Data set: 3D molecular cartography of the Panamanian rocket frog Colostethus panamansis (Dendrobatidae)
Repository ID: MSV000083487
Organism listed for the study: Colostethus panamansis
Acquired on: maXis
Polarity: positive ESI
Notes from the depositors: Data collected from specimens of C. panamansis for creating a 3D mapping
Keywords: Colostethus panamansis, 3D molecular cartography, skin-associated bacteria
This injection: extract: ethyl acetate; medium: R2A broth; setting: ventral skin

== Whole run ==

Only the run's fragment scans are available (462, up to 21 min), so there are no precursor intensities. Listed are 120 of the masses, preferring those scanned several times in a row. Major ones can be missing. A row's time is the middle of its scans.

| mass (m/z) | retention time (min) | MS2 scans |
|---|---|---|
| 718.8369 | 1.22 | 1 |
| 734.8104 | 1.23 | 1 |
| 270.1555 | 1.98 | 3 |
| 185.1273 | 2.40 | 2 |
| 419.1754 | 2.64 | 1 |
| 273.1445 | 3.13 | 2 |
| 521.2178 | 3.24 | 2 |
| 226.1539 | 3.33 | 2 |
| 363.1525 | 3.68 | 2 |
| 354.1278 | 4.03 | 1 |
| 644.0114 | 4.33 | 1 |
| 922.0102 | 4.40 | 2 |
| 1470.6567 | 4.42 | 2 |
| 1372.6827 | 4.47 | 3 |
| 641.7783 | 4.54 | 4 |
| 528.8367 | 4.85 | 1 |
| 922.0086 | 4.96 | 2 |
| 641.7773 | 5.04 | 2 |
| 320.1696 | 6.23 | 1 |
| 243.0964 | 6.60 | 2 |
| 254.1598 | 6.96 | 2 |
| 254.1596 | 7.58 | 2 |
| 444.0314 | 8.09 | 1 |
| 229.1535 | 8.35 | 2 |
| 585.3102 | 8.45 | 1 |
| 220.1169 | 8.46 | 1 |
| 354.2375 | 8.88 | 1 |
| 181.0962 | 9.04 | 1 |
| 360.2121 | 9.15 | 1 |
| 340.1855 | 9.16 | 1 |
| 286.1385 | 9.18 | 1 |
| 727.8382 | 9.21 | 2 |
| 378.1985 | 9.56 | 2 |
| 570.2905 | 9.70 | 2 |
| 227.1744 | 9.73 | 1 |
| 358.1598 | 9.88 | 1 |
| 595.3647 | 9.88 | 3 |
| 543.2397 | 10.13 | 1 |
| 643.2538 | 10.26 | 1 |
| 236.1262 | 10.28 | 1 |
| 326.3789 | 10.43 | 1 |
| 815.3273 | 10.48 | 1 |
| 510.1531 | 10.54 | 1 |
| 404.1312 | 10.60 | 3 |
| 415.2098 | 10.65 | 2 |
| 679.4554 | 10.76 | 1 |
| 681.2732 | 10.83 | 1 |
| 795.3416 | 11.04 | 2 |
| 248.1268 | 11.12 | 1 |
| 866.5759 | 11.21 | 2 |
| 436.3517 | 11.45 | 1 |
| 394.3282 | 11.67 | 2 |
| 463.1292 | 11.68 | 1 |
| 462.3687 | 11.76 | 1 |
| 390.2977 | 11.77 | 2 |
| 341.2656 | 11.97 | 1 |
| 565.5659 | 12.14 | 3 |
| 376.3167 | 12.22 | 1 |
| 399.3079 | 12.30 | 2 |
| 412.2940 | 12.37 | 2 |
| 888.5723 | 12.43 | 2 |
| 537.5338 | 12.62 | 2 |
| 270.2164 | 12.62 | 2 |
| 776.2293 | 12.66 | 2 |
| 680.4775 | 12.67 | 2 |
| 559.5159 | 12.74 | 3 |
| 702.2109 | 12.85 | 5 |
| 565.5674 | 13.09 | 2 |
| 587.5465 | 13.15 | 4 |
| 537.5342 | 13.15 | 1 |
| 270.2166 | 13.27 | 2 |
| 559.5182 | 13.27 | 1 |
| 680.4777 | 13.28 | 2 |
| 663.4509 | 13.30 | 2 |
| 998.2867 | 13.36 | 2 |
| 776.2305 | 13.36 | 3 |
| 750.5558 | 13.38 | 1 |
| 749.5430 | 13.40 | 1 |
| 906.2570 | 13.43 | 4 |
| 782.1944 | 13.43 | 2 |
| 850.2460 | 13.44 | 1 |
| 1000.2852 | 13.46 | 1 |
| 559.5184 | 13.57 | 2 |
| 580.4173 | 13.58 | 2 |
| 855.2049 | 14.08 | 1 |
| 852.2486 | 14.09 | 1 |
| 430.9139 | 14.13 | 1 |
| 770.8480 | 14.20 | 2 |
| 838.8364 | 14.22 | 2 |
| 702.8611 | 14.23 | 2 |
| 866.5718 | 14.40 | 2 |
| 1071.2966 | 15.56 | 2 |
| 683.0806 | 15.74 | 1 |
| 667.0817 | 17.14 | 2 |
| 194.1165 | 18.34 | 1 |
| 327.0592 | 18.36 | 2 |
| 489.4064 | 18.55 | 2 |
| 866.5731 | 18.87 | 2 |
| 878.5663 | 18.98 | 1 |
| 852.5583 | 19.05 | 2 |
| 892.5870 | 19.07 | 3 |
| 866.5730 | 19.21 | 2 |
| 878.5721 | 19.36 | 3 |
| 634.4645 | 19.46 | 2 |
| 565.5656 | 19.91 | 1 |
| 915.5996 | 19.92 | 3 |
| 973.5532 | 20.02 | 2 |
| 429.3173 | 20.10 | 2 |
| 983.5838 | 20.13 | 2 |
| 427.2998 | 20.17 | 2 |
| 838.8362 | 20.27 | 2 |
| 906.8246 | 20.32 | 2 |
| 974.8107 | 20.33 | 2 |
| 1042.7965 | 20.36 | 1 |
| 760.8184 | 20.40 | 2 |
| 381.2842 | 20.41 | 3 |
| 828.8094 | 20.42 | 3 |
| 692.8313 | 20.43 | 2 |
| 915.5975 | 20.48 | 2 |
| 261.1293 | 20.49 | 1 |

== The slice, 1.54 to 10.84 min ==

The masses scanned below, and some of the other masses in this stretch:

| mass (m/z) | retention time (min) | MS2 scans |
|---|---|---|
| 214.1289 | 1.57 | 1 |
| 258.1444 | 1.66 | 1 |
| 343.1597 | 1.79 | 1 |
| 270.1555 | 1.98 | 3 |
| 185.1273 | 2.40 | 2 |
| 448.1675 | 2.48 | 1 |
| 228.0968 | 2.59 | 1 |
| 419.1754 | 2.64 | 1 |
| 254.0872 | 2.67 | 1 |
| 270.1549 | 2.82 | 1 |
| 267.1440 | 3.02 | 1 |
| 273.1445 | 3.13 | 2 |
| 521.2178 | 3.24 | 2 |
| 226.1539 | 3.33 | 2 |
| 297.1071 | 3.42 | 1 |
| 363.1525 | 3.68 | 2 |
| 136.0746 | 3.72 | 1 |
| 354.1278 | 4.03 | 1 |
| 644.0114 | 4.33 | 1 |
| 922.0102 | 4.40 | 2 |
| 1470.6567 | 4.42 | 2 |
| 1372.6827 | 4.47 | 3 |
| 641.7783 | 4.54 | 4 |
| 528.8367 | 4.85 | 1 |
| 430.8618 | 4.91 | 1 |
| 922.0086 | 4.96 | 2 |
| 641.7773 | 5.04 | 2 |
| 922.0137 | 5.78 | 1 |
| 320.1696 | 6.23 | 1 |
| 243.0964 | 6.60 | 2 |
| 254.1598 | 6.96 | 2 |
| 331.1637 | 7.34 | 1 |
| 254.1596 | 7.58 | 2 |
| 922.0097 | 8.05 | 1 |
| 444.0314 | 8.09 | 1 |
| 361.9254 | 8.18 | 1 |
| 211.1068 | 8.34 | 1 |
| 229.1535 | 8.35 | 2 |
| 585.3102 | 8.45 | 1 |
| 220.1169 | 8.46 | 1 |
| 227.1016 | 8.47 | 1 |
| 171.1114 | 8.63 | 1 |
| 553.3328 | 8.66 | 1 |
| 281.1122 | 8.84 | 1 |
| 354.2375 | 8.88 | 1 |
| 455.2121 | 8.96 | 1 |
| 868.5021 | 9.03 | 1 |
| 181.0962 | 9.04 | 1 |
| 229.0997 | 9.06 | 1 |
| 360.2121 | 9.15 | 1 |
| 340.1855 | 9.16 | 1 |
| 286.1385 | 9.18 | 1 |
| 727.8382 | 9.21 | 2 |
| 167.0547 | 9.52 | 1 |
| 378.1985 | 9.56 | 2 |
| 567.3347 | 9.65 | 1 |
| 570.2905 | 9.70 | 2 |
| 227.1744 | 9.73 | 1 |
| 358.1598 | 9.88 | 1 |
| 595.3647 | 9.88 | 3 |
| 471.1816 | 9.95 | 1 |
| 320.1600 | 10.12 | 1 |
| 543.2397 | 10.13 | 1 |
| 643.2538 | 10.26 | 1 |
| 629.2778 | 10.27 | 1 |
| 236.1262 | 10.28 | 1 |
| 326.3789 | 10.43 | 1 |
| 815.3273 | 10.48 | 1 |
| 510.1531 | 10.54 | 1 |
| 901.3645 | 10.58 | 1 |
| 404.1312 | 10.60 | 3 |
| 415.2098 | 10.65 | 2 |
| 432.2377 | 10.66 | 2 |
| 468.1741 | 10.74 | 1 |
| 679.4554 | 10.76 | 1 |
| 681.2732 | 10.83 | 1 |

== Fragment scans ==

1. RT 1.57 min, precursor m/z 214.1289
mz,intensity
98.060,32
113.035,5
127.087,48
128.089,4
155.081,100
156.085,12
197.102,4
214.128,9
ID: Ion C8H16N5O2+, likely [M+H]+ of C8H15N5O2; structure open.
Structure candidates for C8H15N5O2 [M+H]+, most likely first: 2-[3-[(2S)-3,6-dioxopiperazin-2-yl]propyl]guanidine, NC(N)=NCCCC1NC(=O)CNC1=O 0.47; something else 0.53
Fragment ions: m/z 214.128 C8H16N5O2+ precursor; m/z 155.081 C7H11N2O2+ (CH5N3 lost); m/z 127.087 C6H11N2O+ (C2H5N3O lost); m/z 113.035 C4H5N2O2+; m/z 98.060 C5H8NO+

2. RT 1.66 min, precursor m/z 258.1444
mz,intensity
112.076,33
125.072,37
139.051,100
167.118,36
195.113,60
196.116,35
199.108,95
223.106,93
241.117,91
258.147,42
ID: Precursor loses NH3 to 241.117, H2O + NH3 to 223.106. No formula scored well. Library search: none.

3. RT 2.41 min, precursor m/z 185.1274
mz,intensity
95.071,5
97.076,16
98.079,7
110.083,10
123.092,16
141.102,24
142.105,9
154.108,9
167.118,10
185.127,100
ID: Ion formula probably C9H17N2O2+.
Fragment ions: m/z 185.127 C9H17N2O2+ precursor; m/z 167.118 C9H15N2O+ (H2O lost); m/z 141.102 C7H13N2O+ (C2H4O lost); m/z 123.092 C7H11N2+ (C2H6O2 lost); m/z 97.076 C5H9N2+ (C4H8O2 lost)

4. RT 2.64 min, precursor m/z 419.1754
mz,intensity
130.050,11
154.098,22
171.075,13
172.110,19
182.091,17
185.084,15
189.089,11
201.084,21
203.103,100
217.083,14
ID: Formula candidates: C22H25F2N2O4+, score 0.87; C20H27N4O4S+, score 0.13. If right, neutral C22H24F2N2O4, [M+H]+. Assuming C22H25F2N2O4+: peaks explained: 217.083 C14H11F2+, 203.103 C8H15N2O4+, 189.089 C7H13N2O4+, 171.075 C7H11N2O3+, 130.050 C5H8NO3+. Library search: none.

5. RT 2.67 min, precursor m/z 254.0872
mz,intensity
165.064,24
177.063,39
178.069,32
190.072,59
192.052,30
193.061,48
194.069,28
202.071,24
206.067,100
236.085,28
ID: Tentative: Neopterin (C9H11N5O4, [M+H]+), Nc1nc(=O)c2nc(C(O)C(O)CO)cnc2[nH]1, or a close isomer.
Fragment ions: m/z 206.067 C8H8N5O2+ (CH4O2 lost); m/z 192.052 C7H6N5O2+ (C2H6O2 lost); m/z 190.072 C8H8N5O+ (CH2O2 + H2O lost); m/z 177.063 C4H9N4O4+ (C5H3N lost)

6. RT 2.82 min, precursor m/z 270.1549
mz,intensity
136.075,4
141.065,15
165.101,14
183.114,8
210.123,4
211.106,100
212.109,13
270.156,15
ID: Ion C11H20N5O3+, likely [M+H]+ of C11H19N5O3; structure open. Class: Carboxylic acids and derivatives.
Structure candidates for C11H19N5O3 [M+H]+, most likely first: N=C(N)NCCCC1NC(=O)C2CC(O)CN2C1=O (in silico) 0.15; NC(N)=NCCCC1NC2CCC(C(=O)O)N2C1=O (in silico) 0.03; something else 0.82
Fragment ions: m/z 270.156 C11H20N5O3+ precursor; m/z 183.114 C9H15N2O2+ (C2H5N3O lost); m/z 165.101 C9H13N2O+; m/z 141.065 C6H9N2O2+

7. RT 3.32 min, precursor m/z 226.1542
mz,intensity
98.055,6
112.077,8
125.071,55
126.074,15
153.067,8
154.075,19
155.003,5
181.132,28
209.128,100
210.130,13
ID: Ion C11H20N3O2+, likely [M+H]+ of C11H19N3O2; structure open.
Fragment ions: m/z 209.128 C11H17N2O2+ (NH3 lost); m/z 181.132 C10H17N2O+ (CH3NO lost); m/z 153.067 C7H9N2O2+ (C4H11N lost); m/z 125.071 C6H9N2O+; m/z 112.077 C6H10NO+

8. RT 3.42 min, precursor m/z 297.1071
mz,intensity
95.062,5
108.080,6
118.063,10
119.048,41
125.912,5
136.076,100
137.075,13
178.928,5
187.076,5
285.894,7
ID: Ion formula probably C13H17N2O6+.
Structure candidates for C13H16N2O6 [M+H]+, most likely first: Tyrosyl-Aspartate, NC(Cc1ccc(O)cc1)C(=O)NC(CC(=O)O)C(=O)O 0.36; Aspartyltyrosine, NC(CC(=O)O)C(=O)NC(Cc1ccc(O)cc1)C(=O)O 0.04; something else 0.60
Fragment ions: m/z 187.076 C12H11O2+; m/z 136.076 C8H10NO+; m/z 119.048 C8H7O+; m/z 108.080 C7H10N+; m/z 95.062 C5H7N2+

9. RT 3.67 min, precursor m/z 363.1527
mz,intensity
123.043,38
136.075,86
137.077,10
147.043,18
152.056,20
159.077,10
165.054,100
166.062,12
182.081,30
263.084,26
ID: Ion formula C18H23N2O6+; adduct and structure open.
Fragment ions: m/z 263.084 C16H11N2O2+; m/z 182.081 C9H12NO3+; m/z 165.054 C9H9O3+; m/z 159.077 C6H11N2O3+; m/z 152.056 C4H10NO5+; m/z 147.043 C9H7O2+; m/z 136.075 C8H10NO+; m/z 123.043 C7H7O2+

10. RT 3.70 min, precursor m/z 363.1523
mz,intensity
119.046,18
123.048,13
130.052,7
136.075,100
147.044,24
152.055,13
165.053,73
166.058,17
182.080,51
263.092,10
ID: Ion formula C18H23N2O6+; adduct and structure open.
Fragment ions: m/z 263.092 C14H15O5+; m/z 182.080 C9H12NO3+; m/z 165.053 C9H9O3+; m/z 152.055 C4H10NO5+; m/z 147.044 C9H7O2+; m/z 136.075 C8H10NO+; m/z 119.046 C3H7N2O3+

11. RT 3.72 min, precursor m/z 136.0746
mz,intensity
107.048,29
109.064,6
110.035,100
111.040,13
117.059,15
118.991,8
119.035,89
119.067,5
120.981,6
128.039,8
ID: Ion formula probably C8H10NO+. Possibly formed in the source. Much of the strong signal is not assigned to this ion.

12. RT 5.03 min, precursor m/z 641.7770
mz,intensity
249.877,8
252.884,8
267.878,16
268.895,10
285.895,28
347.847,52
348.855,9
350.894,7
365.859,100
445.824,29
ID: Likely inorganic or metal-containing ion.

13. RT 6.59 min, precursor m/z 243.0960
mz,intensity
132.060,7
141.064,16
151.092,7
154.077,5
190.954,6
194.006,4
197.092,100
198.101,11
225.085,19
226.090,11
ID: Precursor loses H2O to 225.085, CH2O2 to 197.092. Formula candidates: C10H15N2O5+, score 0.39. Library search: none.

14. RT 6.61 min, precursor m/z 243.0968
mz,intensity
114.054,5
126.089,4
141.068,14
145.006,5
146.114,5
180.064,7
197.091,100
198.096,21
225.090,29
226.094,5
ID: Ion C10H15N2O5+, likely [M+H]+ of C10H14N2O5; structure open.
Structure candidates for C10H14N2O5 [M+H]+, most likely first: O=C(O)CCC1NC(=O)C2CC(O)CN2C1=O (in silico) 0.13; O=C(O)C(O)CC1NC(=O)C2CCCN2C1=O (in silico) 0.03; something else 0.84
Fragment ions: m/z 225.090 C10H13N2O4+ (H2O lost); m/z 197.091 C9H13N2O3+ (CH2O2 lost); m/z 180.064 C9H10NO3+ (CH5NO2 lost); m/z 141.068 C6H9N2O2+; m/z 114.054 C5H8NO2+

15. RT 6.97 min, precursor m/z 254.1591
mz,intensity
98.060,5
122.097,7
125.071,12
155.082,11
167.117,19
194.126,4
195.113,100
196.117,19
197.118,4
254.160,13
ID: [M+H]+ of C11H19N5O2; a weak lead is Verpacamide A, NC(N)=NCCCC1NC(=O)C2CCCN2C1=O or something close to it. This scan alone may not settle the call.
Fragment ions: m/z 254.160 C11H20N5O2+ precursor; m/z 195.113 C10H15N2O2+ (CH5N3 lost); m/z 167.117 C9H15N2O+ (C2H5N3O lost); m/z 155.082 C7H11N2O2+ (C4H9N3 lost); m/z 125.071 C6H9N2O+; m/z 122.097 C8H12N+; m/z 98.060 C5H8NO+

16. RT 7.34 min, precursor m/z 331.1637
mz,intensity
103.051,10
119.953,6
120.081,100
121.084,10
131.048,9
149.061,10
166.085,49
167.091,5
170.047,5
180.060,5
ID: Ion formula C18H23N2O4+; adduct and structure open.
Fragment ions: m/z 166.085 C9H12NO2+; m/z 149.061 C9H9O2+; m/z 131.048 C9H7O+; m/z 120.081 C8H10N+; m/z 103.051 C3H7N2O2+

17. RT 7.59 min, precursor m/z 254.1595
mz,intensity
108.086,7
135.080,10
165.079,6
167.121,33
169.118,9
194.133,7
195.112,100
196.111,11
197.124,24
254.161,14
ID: [M+H]+ of C11H19N5O2; a weak lead is Verpacamide A, NC(N)=NCCCC1NC(=O)C2CCCN2C1=O or something close to it. This scan alone may not settle the call.
Fragment ions: m/z 254.161 C11H20N5O2+ precursor; m/z 195.112 C10H15N2O2+ (CH5N3 lost)

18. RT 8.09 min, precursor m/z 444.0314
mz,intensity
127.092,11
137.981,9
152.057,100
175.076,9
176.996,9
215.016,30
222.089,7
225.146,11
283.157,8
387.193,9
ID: Likely Guanosine diphosphate, Nc1nc(=O)c2ncn(C3OC(COP(=O)(O)OP(=O)(O)O)C(O)C3O)c2[nH]1 (C10H15N5O11P2, [M+H]+). Class: Purine nucleotides.
Structure candidates for C10H15N5O11P2 [M+H]+, most likely first: Guanosine diphosphate, Nc1nc(=O)c2ncn(C3OC(COP(=O)(O)OP(=O)(O)O)C(O)C3O)c2[nH]1 0.86; Nc1nc2c(ncn2C2OC(COP(=O)(O)O)C(OP(=O)(O)O)C2O)c(=O)[nH]1 0.04; something else 0.10

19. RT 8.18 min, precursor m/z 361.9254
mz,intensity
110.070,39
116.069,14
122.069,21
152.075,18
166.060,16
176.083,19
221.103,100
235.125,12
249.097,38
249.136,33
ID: By mass alone: 116.069 C5H10NO2+. No formula scored well. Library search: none.

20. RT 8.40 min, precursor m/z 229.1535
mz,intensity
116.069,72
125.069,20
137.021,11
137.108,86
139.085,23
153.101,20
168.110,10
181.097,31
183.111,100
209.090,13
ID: Precursor loses C2H6O to 183.111. By mass alone: 137.108 C8H13N2+, 116.069 C5H10NO2+. Formula candidates: C11H21N2O3+, score 0.16. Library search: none.

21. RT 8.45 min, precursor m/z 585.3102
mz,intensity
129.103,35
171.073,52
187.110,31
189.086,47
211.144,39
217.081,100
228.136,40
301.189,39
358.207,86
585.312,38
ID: No formula scored well. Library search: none.

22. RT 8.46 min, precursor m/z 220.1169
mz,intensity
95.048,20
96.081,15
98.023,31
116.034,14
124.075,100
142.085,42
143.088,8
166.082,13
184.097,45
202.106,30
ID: Likely pantothenic acid, CC(C)(CO)C(O)C(=O)NCCC(=O)O (C9H17NO5, [M+H]+).
Structure candidates for C9H17NO5 [M+H]+, most likely first: pantothenic acid, CC(C)(CO)C(O)C(=O)NCCC(=O)O 0.90; something else 0.10
Fragment ions: m/z 202.106 C9H16NO4+ (H2O lost); m/z 184.097 C9H14NO3+ (2 H2O lost); m/z 142.085 C7H12NO2+ (C2H6O3 lost); m/z 124.075 C7H10NO+; m/z 116.034 C4H6NO3+ from *C(=O)NCCC(=O)O; m/z 98.023 C4H4NO2+; m/z 96.081 C6H10N+; m/z 95.048 C6H7O+

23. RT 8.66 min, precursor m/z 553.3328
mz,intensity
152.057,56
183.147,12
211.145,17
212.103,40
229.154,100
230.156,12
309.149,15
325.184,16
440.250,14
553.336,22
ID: Ion C26H45N6O7+, likely [M+H]+ of C26H44N6O7; structure open.
Fragment ions: m/z 553.336 C26H45N6O7+ precursor; m/z 309.149 C9H21N6O6+; m/z 229.154 C11H21N2O3+; m/z 212.103 C9H14N3O3+; m/z 211.145 C11H19N2O2+

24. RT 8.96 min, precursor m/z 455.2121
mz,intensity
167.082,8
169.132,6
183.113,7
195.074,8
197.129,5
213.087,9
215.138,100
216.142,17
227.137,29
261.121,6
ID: Ion C20H31N4O8+, likely [M+H]+ of C20H30N4O8; structure open.
Structure candidates, most likely first: CC(C)C(NC(=O)C1CCCN1C(=O)C(CCC(=O)O)NC(=O)C1CCC(=O)N1)C(=O)O as [M+H]+ (in silico) 0.20; CC(C)C(NC(=O)C1CCCN1C(=O)C(CCC(=O)O)NC(=O)C(N)CCC(=O)O)C(=O)O as [M+H-H2O]+ (in silico) 0.03; something else 0.77
Fragment ions: m/z 215.138 C10H19N2O3+; m/z 213.087 C9H13N2O4+; m/z 197.129 C10H17N2O2+; m/z 183.113 C9H15N2O2+; m/z 169.132 C9H17N2O+; m/z 167.082 C8H11N2O2+

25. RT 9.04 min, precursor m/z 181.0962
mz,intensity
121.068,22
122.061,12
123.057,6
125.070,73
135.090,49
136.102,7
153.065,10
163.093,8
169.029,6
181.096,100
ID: Ion formula C9H13N2O2+; adduct and structure open. Possibly formed in the source.
Fragment ions: m/z 181.096 C9H13N2O2+ precursor; m/z 153.065 C7H9N2O2+ (C2H4 lost); m/z 135.090 C8H11N2+ (CH2O2 lost); m/z 125.070 C6H9N2O+ (C3H4O lost); m/z 123.057 C6H7N2O+ (C3H6O lost); m/z 122.061 C7H8NO+ (C2H5NO lost)

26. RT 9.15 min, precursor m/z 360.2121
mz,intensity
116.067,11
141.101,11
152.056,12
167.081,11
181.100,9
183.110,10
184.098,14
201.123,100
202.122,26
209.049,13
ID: No formula scored well. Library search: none.

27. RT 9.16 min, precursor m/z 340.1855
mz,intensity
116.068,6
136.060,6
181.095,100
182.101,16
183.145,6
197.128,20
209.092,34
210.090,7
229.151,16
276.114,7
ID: Ion C16H26N3O5+, likely [M+H]+ of C16H25N3O5; structure open.
Structure candidates for C16H25N3O5 [M+H]+, most likely first: CCC(C)C(NC(=O)C1CCCN1C(=O)C1CCC(=O)N1)C(=O)O (in silico) 0.06; CC(C)CC(NC(=O)C1CCCN1C(=O)C1CCC(=O)N1)C(=O)O (in silico) 0.04; something else 0.90
Fragment ions: m/z 210.090 C14H12NO+; m/z 209.092 C10H13N2O3+; m/z 197.128 C10H17N2O2+; m/z 181.095 C9H13N2O2+; m/z 136.060 C4H10NO4+

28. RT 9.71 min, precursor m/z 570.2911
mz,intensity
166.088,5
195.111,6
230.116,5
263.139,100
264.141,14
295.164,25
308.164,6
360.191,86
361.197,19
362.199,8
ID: Formula candidates: C28H44NO11+, score 0.29. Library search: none.

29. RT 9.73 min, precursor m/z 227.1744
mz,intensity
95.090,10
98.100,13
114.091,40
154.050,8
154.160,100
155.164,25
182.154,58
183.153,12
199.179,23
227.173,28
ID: Ion C12H23N2O2+, likely [M+H]+ of C12H22N2O2; structure open. Class: Carboxylic acids and derivatives.
Structure candidates for C12H22N2O2 [M+H]+, most likely first: Cyclo(L-leucyl-leucyl), CC(C)CC1NC(=O)C(CC(C)C)NC1=O 0.49; Cyclo-(Leu-Ile), CCC(C)C1N=C(O)C(CC(C)C)N=C1O 0.06; cyclo(L-isoleucyl-isoleucyl), CCC(C)C1NC(=O)C(C(C)CC)NC1=O 0.05; something else 0.40
Fragment ions: m/z 227.173 C12H23N2O2+ precursor; m/z 199.179 C11H23N2O+ (CO lost); m/z 182.154 C11H20NO+ (CH3NO lost); m/z 154.160 C10H20N+ (C2H3NO2 lost); m/z 114.091 C6H12NO+

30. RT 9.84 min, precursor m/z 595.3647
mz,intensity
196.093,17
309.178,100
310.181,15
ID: Ion formula probably C28H52N4NaO8+.

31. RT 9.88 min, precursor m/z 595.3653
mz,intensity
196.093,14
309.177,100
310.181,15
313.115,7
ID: Ion formula probably C28H52N4NaO8+.

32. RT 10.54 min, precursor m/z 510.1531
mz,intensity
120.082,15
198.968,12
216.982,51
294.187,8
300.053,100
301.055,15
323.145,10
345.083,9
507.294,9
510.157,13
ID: Formula candidates: C22H28N3O9S+, score 0.13. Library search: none.

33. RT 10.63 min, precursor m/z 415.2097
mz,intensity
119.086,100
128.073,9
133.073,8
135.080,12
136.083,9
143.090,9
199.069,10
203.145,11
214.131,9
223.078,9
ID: Ion formula probably C24H31O6+.
Fragment ions: m/z 203.145 C14H19O+; m/z 135.080 C9H11O+; m/z 119.086 C9H11+

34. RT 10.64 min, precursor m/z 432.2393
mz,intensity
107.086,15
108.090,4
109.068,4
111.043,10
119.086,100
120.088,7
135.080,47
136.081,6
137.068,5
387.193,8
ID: Ion formula probably C24H34NO6+.
Fragment ions: m/z 135.080 C9H11O+; m/z 119.086 C9H11+; m/z 111.043 C6H7O2+; m/z 107.086 C8H11+

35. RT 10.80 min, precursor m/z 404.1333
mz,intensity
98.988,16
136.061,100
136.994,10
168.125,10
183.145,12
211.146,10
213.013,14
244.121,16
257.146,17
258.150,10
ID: Ion formula probably C14H23N5O7P+.
Structure candidates for C14H22N5O7P [M+H]+, most likely first: B-Factor, CCCCOP(=O)(O)OC1C(CO)OC(n2cnc3c(N)ncnc32)C1O 0.37; CCOP(=O)(OCC)OCC1OC(n2cnc3c(N)ncnc32)C(O)C1O 0.09; CCCCOP(=O)(O)OCC1OC(n2cnc3c(N)ncnc32)C(O)C1O 0.04; something else 0.50
Fragment ions: m/z 211.146 C11H19N2O2+

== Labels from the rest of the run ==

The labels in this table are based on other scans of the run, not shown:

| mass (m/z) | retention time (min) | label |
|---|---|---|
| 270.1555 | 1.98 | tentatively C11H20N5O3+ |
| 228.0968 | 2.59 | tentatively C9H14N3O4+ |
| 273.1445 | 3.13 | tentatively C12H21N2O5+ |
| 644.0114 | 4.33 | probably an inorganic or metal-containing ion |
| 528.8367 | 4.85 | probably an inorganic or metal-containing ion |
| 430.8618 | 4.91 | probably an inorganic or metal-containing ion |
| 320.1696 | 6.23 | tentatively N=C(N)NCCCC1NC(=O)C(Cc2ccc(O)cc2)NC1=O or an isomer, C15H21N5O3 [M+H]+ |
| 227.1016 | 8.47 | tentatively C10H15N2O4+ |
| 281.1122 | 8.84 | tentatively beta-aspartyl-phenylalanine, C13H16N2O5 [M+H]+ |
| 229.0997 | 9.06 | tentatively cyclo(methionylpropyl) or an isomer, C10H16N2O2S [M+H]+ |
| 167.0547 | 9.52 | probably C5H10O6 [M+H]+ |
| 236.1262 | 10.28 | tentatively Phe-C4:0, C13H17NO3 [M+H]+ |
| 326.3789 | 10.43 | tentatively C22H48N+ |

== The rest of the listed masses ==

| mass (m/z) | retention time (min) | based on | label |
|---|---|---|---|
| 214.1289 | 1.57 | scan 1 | probably C8H15N5O2 [M+H]+ |
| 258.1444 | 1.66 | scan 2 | unknown |
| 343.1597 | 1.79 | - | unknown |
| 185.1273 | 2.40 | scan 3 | tentatively C9H17N2O2+ |
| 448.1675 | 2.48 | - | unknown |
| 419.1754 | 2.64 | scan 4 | unknown |
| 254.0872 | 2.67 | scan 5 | tentatively Neopterin or an isomer, C9H11N5O4 [M+H]+ |
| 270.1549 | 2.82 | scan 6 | probably C11H19N5O3 [M+H]+ |
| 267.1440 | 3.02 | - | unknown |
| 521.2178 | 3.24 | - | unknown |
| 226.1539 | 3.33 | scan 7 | probably C11H19N3O2 [M+H]+ |
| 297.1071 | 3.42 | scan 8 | tentatively C13H17N2O6+ |
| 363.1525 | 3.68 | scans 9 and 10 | C18H23N2O6+ |
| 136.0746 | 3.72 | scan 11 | tentatively C8H10NO+ (the spectrum may be mixed) |
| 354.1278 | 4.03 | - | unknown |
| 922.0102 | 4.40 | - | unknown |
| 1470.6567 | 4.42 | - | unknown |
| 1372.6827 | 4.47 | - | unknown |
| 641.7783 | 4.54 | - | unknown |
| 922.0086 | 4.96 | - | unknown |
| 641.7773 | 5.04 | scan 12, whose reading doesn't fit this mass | unknown |
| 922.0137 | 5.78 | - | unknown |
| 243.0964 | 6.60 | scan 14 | probably C10H14N2O5 [M+H]+ |
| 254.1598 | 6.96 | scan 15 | tentatively Verpacamide A or an isomer, C11H19N5O2 [M+H]+ |
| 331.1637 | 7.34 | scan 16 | C18H23N2O4+ |
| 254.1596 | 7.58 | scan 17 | tentatively Verpacamide A or an isomer, C11H19N5O2 [M+H]+ |
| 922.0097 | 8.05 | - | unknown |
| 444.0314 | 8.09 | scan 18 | likely Guanosine diphosphate, C10H15N5O11P2 [M+H]+ |
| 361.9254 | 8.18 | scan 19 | unknown |
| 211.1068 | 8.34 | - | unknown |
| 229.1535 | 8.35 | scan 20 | unknown |
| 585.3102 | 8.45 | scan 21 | unknown |
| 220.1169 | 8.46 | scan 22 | likely pantothenic acid, C9H17NO5 [M+H]+ |
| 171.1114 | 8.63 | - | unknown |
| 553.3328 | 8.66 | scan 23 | probably C26H44N6O7 [M+H]+ |
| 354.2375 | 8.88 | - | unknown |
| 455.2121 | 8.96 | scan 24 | probably C20H30N4O8 [M+H]+ |
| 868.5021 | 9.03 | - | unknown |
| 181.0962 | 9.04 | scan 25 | probably C9H13N2O2+ |
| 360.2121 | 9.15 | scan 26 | unknown |
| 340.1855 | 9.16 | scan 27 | probably C16H25N3O5 [M+H]+ |
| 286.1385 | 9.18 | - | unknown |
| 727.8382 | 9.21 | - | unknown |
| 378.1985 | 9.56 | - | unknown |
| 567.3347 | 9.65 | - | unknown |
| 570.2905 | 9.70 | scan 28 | unknown |
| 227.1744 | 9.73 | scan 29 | probably C12H22N2O2 [M+H]+ |
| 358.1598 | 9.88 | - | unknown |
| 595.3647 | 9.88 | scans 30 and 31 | tentatively C28H52N4NaO8+ |
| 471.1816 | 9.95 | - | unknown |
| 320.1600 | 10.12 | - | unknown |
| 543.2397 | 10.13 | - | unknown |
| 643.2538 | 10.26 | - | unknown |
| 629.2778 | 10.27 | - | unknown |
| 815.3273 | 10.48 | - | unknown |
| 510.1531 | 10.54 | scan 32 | unknown |
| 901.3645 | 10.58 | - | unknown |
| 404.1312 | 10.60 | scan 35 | tentatively C14H23N5O7P+ |
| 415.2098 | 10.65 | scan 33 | tentatively C24H31O6+ |
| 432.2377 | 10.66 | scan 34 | tentatively C24H34NO6+ |
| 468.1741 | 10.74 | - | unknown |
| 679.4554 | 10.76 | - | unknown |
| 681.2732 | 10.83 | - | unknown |